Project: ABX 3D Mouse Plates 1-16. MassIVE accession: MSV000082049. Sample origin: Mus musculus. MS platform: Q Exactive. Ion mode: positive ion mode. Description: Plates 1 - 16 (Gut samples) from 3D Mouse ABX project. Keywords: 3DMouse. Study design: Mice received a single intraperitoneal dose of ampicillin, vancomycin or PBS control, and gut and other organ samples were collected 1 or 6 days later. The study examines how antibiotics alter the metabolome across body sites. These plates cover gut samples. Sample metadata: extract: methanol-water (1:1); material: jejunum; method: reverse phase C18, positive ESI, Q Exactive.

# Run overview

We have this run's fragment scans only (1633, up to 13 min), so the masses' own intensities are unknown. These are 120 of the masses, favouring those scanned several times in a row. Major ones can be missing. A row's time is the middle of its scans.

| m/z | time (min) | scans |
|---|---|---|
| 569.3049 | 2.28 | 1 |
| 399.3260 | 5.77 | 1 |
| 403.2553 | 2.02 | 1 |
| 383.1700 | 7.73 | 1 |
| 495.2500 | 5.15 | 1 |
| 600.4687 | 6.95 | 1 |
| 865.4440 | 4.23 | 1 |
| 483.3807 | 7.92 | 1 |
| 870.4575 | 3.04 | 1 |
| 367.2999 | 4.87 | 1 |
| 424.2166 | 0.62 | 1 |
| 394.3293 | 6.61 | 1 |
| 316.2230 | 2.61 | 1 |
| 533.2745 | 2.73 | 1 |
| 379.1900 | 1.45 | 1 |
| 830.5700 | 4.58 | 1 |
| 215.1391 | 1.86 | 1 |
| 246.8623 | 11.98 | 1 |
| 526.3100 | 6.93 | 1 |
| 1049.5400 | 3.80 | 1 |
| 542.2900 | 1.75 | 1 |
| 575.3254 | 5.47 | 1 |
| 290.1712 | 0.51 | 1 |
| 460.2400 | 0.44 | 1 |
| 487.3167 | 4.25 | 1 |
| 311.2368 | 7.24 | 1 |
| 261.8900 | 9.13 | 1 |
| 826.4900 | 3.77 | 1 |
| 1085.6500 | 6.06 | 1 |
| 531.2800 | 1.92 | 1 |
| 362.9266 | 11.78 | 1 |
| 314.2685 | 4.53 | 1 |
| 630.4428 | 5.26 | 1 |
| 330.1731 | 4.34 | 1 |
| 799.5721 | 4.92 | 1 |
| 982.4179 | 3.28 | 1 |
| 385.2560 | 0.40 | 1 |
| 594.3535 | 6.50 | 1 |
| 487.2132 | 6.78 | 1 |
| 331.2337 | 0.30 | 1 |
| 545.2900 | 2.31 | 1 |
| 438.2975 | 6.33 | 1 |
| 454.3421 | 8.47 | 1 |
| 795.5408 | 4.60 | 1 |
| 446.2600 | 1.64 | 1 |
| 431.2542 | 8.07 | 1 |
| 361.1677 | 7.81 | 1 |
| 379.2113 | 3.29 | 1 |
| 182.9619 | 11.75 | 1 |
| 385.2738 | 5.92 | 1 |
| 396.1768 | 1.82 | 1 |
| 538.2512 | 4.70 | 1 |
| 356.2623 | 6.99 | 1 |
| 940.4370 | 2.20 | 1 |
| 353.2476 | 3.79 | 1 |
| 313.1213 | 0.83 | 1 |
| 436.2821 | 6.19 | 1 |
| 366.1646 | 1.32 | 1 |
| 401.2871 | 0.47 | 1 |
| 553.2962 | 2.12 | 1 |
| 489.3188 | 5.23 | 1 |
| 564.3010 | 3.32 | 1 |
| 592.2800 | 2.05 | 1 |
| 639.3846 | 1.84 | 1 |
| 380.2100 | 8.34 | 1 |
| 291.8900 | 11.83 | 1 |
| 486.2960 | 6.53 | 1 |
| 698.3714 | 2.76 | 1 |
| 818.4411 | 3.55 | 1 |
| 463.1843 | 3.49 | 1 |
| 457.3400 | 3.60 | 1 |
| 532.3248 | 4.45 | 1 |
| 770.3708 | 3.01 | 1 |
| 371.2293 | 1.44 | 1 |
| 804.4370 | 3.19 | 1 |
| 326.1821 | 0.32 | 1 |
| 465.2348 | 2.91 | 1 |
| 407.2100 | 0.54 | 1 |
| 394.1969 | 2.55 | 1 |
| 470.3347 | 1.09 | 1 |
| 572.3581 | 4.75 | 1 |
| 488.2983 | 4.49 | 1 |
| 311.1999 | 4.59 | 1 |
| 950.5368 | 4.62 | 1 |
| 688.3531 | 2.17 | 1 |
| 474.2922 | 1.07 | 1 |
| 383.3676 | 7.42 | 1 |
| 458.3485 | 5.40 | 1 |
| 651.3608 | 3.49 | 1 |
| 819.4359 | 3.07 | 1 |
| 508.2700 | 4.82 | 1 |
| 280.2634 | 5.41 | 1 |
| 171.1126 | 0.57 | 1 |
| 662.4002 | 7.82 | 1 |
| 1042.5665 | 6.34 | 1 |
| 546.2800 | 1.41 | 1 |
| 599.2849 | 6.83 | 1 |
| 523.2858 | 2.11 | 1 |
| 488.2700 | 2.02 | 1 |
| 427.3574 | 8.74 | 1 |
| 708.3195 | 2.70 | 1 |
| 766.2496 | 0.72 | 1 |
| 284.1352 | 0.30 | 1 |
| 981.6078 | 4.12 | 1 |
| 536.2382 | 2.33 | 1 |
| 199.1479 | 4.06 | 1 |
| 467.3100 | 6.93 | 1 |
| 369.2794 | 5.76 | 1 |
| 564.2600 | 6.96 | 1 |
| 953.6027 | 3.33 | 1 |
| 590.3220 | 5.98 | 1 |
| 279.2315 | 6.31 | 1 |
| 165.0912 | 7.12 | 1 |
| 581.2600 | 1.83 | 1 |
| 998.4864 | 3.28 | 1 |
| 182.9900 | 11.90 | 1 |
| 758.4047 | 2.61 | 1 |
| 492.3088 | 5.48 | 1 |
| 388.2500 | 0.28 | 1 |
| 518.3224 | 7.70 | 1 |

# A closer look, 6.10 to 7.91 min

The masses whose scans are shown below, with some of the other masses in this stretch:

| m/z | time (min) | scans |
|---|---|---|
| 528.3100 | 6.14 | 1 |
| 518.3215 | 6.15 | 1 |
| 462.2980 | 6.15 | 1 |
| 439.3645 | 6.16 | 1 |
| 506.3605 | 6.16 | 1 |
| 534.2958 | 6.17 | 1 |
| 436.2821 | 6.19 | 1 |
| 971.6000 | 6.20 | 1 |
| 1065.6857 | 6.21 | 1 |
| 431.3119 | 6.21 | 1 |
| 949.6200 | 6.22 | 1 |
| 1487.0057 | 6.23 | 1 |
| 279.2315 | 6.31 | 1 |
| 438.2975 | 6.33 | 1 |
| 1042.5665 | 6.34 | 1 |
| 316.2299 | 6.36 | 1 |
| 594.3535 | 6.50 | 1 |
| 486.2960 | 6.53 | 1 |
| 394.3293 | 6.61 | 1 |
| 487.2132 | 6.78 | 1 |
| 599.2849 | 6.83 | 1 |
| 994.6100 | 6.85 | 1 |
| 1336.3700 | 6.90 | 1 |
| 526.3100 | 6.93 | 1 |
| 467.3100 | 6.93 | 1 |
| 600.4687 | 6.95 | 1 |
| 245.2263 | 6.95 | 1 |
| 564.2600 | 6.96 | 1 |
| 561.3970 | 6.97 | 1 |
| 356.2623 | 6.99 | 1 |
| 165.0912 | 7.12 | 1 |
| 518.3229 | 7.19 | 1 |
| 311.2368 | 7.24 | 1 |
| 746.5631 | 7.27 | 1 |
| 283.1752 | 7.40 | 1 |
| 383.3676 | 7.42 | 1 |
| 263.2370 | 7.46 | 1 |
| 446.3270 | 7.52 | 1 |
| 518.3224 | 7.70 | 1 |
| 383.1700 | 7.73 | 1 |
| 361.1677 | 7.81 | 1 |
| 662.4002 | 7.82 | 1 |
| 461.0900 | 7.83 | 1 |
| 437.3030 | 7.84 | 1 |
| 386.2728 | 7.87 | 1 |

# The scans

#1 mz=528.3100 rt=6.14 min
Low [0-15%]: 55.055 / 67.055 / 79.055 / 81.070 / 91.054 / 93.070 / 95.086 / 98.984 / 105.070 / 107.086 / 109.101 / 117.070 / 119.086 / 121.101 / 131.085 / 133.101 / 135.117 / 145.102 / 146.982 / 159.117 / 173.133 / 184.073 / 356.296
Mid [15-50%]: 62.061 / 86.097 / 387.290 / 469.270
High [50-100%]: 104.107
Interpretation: Ion formula probably C27H47NO7P+.
Peak assignments: 62.061: C2H8NO+ | 67.055: C5H7+ | 79.055: C6H7+ | 81.070: C6H9+ | 86.097: C5H12N+ | 91.054: C7H7+ | 93.070: C7H9+ | 95.086: C7H11+ | 104.107: C5H14NO+ | 105.070: C8H9+ | 107.086: C8H11+ | 117.070: C9H9+ | 119.086: C9H11+ | 121.101: C9H13+ | 131.085: C10H11+ | 133.101: C10H13+ | 184.073: C5H15NO4P+ | 356.296: C24H38NO+ | 387.290: C25H39O3+ | 469.270: C25H42O6P+ loss of C2H5NO

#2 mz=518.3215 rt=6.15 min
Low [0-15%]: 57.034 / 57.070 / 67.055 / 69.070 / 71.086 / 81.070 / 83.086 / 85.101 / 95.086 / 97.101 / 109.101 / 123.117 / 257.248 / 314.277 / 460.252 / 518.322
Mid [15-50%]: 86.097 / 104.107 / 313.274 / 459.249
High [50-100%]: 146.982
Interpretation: Lipid LPC 16:0 (C24H50NO7P, [M+Na]+), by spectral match.
Peak assignments: 57.034: C3H5O+ | 57.070: C4H9+ | 67.055: C5H7+ | 69.070: C5H9+ | 71.086: C5H11+ | 81.070: C6H9+ | 83.086: C6H11+ | 85.101: C6H13+ | 86.097: C5H12N+ | 95.086: C7H11+ | 97.101: C7H13+ | 104.107: C5H14NO+ | 109.101: C8H13+ | 123.117: C9H15+ | 146.982: C2H5NaO4P+ | 313.274: C19H37O3+ | 459.249: C21H41NaO7P+ loss of C3H9N | 518.322: C24H50NNaO7P+ precursor

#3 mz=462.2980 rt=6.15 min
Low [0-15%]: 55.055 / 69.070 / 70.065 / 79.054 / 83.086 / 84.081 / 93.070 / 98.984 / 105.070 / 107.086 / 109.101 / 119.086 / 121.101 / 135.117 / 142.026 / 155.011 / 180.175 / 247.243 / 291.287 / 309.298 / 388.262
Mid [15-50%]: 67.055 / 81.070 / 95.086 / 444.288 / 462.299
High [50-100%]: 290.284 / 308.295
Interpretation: Likely the lipid LPE O-18:3 (C23H44NO6P, [M+H]+).
Peak assignments: 55.055: C4H7+ | 67.055: C5H7+ | 69.070: C5H9+ | 70.065: C4H8N+ | 79.054: C6H7+ | 81.070: C6H9+ | 83.086: C6H11+ | 84.081: C5H10N+ | 93.070: C7H9+ | 95.086: C7H11+ | 98.984: H4O4P+ | 105.070: C8H9+ | 107.086: C8H11+ | 109.101: C8H13+ | 119.086: C9H11+ | 121.101: C9H13+ | 135.117: C10H15+ | 142.026: C2H9NO4P+ | 155.011: C3H8O5P+ | 180.175: C12H22N+ | 247.243: C18H31+ | 290.284: C20H36N+ | 308.295: C20H38NO+ | 388.262: C20H39NO4P+ loss of C3H6O2 | 444.288: C23H43NO5P+ loss of H2O | 462.299: C23H45NO6P+ precursor

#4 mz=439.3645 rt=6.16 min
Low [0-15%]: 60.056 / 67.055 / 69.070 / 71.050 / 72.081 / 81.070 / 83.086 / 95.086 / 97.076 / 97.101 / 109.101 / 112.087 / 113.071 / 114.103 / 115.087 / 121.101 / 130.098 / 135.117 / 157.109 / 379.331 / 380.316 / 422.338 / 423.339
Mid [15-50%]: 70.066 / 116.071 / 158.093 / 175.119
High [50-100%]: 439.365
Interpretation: Tentatively the lipid FA 18:1 amide of arginine (C24H46N4O3, [M+H]+).
Peak assignments: 67.055: C5H7+ | 69.070: C5H9+ | 70.066: C4H8N+ | 71.050: C4H7O+ | 72.081: C4H10N+ | 81.070: C6H9+ | 83.086: C6H11+ | 95.086: C7H11+ | 97.076: C5H9N2+ | 97.101: C7H13+ | 109.101: C8H13+ | 112.087: C5H10N3+ | 113.071: C5H9N2O+ | 114.103: C5H12N3+ | 115.087: C5H11N2O+ | 116.071: C5H10NO2+ | 121.101: C9H13+ | 130.098: C5H12N3O+ | 135.117: C10H15+ | 158.093: C6H12N3O2+ | 175.119: C6H15N4O2+ | 379.331: C23H43N2O2+ loss of CH4N2O | 380.316: C23H42NO3+ loss of CH5N3 | 422.338: C24H44N3O3+ loss of NH3 | 439.365: C24H47N4O3+ precursor

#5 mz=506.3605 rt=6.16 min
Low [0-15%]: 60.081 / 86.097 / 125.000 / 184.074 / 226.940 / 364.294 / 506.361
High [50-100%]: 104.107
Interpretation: Likely the lipid LPC O-18:2 (C26H52NO6P, [M+H]+).
Peak assignments: 86.097: C5H12N+ | 104.107: C5H14NO+ | 125.000: C2H6O4P+ | 184.074: C5H15NO4P+ | 506.361: C26H53NO6P+ precursor

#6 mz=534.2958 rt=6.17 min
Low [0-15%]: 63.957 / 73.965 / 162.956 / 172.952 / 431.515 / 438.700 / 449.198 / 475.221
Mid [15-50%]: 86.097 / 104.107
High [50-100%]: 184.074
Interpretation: Elutes with scan 2, and the two masses fit one molecule, C24H50NO7P, as [M+Na]+ there and [M+K]+ here. Tentatively the lipid LPC 16:0 (C24H50NO7P, [M+K]+).
Peak assignments: 86.097: C5H12N+ | 104.107: C5H14NO+ | 162.956: C2H5KO4P+ | 475.221: C21H41KO7P+ loss of C3H9N

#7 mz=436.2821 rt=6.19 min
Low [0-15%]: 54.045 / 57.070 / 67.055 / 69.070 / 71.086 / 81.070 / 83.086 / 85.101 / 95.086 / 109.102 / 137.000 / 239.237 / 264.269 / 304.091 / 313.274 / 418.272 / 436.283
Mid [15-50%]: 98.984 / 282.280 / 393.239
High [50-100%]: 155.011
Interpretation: Likely the lipid LPE 16:0 (C21H44NO7P, [M+H-H2O]+).
Peak assignments: 57.070: C4H9+ | 67.055: C5H7+ | 71.086: C5H11+ | 83.086: C6H11+ | 85.101: C6H13+ | 95.086: C7H11+ | 98.984: H4O4P+ | 109.102: C8H13+ | 137.000: C3H6O4P+ | 155.011: C3H8O5P+ | 264.269: C18H34N+ | 282.280: C18H36NO+ | 313.274: C19H37O3+ | 393.239: C19H38O6P+ loss of C2H5N | 436.283: C21H43NO6P+ precursor

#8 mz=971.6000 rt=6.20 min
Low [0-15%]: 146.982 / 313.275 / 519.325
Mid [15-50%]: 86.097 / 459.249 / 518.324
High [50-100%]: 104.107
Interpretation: Low-mass fragments fit 104.107 C5H14NO+, 86.097 C5H12N+. Possible markers: 104.107 (choline), 86.097 (leucine or isoleucine immonium).

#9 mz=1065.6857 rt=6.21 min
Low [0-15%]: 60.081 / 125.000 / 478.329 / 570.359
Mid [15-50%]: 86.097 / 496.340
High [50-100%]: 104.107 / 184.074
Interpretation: Lipid LPC 18:1 (C26H52NO7P, [2M+Na]+); chains and positions are not fixed. Another ion of the same compound would help confirm this.
Peak assignments: 60.081: C3H10N+ | 86.097: C5H12N+ | 104.107: C5H14NO+

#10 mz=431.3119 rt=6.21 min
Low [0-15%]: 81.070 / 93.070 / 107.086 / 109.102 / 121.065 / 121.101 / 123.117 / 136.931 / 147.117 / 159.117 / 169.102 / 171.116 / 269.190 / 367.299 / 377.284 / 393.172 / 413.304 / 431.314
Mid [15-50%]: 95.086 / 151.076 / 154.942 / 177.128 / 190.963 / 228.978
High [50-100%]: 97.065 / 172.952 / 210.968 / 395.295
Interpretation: Ion formula C22H43N2O6+; adduct and structure open. This scan alone may not settle the call. Some main peaks are unassigned, so the spectrum may be mixed.

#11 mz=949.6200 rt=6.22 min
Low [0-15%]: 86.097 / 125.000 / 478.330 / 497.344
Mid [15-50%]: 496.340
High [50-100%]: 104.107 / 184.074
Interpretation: Low-mass fragments fit 104.107 C5H14NO+, 86.097 C5H12N+. Possible markers: 104.107 (choline).

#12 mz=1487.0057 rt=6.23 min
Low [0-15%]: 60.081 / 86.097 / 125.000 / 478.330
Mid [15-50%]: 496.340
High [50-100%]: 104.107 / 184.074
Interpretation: Low-mass fragments fit 104.107 C5H14NO+, 86.097 C5H12N+. Possible markers: 104.107 (choline).

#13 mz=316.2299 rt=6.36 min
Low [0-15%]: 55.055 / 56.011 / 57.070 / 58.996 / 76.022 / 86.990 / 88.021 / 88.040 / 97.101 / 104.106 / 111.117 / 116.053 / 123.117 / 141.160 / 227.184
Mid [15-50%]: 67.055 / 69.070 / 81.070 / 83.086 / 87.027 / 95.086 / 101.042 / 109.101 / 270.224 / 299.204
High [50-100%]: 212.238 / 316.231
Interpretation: Likely formula C17H33NO2S ([M+H]+, ion C17H34NO2S+).
Possible structures for C17H33NO2S [M+H]+ (probability): 2-tridecyl-1,3-thiazolidine-4-carboxylic acid, CCCCCCCCCCCCCC1NC(C(=O)O)CS1 42% | something else 58%
Peak assignments: 55.055: C4H7+ | 57.070: C4H9+ | 58.996: C2H3S+ | 67.055: C5H7+ | 69.070: C5H9+ | 76.022: C2H6NS+ | 81.070: C6H9+ | 83.086: C6H11+ | 86.990: C3H3OS+ | 87.027: C4H7S+ | 88.021: C3H6NS+ | 88.040: C3H6NO2+ | 95.086: C7H11+ | 97.101: C7H13+ | 101.042: C5H9S+ | 104.106: C5H14NO+ | 109.101: C8H13+ | 111.117: C8H15+ | 116.053: C5H10NS+ | 123.117: C9H15+ | 212.238: C14H30N+ | 227.184: C14H27S+ loss of C3H7NO2 | 270.224: C16H32NS+ loss of CH2O2 | 299.204: C17H31O2S+ loss of NH3 | 316.231: C17H34NO2S+ precursor

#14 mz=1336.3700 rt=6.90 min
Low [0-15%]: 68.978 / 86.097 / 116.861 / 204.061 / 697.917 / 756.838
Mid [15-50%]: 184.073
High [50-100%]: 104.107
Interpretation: Low-mass fragments fit 104.107 C5H14NO+, 86.097 C5H12N+. Possible markers: 104.107 (choline).

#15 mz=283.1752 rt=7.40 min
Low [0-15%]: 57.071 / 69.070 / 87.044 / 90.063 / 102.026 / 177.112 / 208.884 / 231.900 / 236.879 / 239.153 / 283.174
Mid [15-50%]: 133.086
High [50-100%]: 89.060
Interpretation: [M+H]+ of C12H26O7. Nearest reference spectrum Hexaethylene glycol, OCCOCCOCCOCCOCCOCCO; the fit is partial, so an isomer is as likely.
Peak assignments: 87.044: C4H7O2+ | 89.060: C4H9O2+ | 133.086: C6H13O3+ | 177.112: C8H17O4+ | 283.174: C12H27O7+ precursor

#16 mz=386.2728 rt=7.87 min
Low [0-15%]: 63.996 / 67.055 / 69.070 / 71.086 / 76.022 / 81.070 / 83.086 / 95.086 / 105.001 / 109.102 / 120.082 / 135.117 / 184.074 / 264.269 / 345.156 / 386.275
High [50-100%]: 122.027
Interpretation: Tentatively the lipid FA 18:1 amide of cysteine (C21H39NO3S, [M+H]+).
Peak assignments: 69.070: C5H9+ | 71.086: C5H11+ | 76.022: C2H6NS+ | 81.070: C6H9+ | 83.086: C6H11+ | 95.086: C7H11+ | 122.027: C3H8NO2S+ | 264.269: C18H34N+ | 386.275: C21H40NO3S+ precursor

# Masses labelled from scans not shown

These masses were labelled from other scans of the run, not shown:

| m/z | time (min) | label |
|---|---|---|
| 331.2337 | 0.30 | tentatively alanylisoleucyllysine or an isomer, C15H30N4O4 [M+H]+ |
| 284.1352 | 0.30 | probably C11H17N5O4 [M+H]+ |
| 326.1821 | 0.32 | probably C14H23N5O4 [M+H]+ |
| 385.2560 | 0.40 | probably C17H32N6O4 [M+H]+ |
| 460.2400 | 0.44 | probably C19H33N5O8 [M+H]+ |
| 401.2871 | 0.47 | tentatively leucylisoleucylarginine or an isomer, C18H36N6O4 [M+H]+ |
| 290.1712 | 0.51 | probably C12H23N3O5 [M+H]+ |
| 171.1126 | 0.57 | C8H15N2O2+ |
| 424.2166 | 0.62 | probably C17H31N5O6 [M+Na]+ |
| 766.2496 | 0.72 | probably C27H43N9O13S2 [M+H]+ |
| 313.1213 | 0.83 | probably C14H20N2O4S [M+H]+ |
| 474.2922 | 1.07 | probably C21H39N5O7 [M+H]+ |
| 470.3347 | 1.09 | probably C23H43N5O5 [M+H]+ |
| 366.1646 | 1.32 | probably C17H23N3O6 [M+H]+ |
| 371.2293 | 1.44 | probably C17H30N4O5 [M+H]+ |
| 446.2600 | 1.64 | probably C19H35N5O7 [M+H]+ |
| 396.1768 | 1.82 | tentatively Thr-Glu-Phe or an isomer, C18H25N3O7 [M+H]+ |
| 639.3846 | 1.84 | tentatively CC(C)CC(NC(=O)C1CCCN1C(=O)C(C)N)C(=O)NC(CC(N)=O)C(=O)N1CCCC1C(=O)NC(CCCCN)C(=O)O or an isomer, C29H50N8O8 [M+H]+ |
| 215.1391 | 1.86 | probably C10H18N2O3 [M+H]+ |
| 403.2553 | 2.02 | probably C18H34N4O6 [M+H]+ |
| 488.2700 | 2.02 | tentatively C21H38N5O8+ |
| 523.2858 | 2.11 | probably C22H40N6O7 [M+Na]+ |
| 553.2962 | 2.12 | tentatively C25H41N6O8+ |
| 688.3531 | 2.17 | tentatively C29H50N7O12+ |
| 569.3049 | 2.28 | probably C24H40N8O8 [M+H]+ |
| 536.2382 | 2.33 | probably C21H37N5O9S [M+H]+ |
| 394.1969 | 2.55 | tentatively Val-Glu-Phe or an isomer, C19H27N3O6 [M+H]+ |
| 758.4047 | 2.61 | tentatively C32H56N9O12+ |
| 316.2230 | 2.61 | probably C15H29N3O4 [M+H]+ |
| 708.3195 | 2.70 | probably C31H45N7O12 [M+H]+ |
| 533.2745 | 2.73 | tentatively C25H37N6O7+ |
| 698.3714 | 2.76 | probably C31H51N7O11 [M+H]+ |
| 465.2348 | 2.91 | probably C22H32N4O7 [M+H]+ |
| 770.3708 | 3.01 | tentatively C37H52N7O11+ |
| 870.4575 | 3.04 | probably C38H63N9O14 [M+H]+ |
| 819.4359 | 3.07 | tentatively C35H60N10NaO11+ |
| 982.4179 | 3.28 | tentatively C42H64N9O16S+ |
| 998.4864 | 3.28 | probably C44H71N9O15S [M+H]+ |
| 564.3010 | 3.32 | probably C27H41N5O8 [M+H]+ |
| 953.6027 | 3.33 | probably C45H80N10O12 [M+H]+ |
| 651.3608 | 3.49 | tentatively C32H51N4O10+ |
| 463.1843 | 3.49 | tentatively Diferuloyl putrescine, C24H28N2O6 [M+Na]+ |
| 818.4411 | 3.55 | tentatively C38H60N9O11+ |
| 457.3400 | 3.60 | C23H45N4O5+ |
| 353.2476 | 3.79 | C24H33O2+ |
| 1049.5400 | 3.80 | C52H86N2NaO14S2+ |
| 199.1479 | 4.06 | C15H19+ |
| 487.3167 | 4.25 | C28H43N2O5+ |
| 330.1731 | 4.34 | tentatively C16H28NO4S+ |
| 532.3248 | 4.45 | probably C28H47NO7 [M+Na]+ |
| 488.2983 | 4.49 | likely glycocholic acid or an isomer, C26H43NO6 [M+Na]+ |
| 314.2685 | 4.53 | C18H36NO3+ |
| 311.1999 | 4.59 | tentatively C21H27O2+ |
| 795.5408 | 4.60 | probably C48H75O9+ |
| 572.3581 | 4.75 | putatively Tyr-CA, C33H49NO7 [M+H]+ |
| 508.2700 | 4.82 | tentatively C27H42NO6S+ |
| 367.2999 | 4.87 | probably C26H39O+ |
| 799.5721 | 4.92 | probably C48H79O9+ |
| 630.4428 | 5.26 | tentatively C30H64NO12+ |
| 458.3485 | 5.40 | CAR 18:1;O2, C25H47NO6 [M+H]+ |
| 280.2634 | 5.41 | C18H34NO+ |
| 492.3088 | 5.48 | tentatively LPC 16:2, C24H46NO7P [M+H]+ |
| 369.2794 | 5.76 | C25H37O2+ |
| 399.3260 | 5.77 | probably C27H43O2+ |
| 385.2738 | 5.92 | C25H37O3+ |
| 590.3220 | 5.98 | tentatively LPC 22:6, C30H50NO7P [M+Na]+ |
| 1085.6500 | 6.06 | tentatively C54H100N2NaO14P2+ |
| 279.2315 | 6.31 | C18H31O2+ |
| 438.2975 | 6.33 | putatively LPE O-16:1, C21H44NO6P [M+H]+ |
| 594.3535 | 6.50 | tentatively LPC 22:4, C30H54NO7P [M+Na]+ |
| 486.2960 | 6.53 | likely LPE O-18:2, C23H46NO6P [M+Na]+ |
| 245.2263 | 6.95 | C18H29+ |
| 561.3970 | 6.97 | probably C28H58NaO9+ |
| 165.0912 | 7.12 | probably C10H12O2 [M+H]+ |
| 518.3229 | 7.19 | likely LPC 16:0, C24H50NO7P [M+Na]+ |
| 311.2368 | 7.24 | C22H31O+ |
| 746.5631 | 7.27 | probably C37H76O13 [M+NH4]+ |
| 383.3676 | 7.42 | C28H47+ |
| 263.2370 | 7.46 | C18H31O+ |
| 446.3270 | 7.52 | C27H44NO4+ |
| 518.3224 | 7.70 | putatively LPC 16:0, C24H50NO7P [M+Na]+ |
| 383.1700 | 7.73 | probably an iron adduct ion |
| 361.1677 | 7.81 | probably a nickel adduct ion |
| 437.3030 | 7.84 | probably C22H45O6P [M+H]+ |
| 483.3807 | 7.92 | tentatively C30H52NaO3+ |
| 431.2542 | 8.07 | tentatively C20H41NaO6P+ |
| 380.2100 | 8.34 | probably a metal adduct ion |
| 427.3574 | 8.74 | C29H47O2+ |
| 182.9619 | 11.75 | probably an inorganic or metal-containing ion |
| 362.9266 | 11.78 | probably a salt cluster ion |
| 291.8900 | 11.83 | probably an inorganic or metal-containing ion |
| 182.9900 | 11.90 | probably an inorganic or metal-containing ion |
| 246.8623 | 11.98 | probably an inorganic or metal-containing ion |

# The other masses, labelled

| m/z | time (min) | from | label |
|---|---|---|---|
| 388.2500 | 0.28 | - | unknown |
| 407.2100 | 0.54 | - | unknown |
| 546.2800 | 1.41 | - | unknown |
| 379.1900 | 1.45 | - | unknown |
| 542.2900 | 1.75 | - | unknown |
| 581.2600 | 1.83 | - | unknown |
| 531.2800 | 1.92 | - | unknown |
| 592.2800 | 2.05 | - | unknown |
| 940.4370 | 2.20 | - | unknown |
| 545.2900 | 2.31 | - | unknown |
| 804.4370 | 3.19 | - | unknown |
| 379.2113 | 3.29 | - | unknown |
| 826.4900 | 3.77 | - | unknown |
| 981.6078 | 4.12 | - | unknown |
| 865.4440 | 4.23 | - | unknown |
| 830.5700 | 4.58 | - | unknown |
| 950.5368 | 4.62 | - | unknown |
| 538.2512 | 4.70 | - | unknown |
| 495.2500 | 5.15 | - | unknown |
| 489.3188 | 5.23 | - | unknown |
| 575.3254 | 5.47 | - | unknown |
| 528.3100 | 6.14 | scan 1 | tentatively C27H47NO7P+ |
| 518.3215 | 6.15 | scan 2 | putatively LPC 16:0, C24H50NO7P [M+Na]+ |
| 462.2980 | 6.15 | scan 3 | likely LPE O-18:3, C23H44NO6P [M+H]+ |
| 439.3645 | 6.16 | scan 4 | tentatively FA 18:1 amide of arginine, C24H46N4O3 [M+H]+ |
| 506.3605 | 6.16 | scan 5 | likely LPC O-18:2, C26H52NO6P [M+H]+ |
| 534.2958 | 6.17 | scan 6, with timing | probably [M+K]+ of the molecule that gives 518.3215 (putatively LPC 16:0) |
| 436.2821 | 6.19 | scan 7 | likely LPE 16:0, C21H44NO7P [M+H-H2O]+ |
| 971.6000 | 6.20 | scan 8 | unknown |
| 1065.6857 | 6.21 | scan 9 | likely LPC 18:1, C26H52NO7P [2M+Na]+ |
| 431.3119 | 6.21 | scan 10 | probably C22H43N2O6+ (the spectrum may be mixed) |
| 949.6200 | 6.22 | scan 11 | unknown |
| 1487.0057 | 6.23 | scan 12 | unknown |
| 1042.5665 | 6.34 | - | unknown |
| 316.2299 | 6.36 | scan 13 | probably C17H33NO2S [M+H]+ |
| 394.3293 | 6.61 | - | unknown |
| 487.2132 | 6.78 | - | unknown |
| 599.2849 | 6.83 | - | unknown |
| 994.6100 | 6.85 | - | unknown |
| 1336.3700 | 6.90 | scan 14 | unknown |
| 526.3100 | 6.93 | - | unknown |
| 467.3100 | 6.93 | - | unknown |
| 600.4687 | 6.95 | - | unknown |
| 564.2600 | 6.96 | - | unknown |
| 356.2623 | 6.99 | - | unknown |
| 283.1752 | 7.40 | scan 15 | tentatively Hexaethylene glycol or an isomer, C12H26O7 [M+H]+, usually a lab contaminant |
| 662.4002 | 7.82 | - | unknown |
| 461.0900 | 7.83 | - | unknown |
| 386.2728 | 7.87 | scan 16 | tentatively FA 18:1 amide of cysteine, C21H39NO3S [M+H]+ |
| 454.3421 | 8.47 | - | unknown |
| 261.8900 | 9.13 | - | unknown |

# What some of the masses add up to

- At 6.15 min, 2 masses probably come from one molecule, putatively LPC 16:0 (C24H50NO7P): 518.3215 [M+Na]+ and 534.2958 [M+K]+.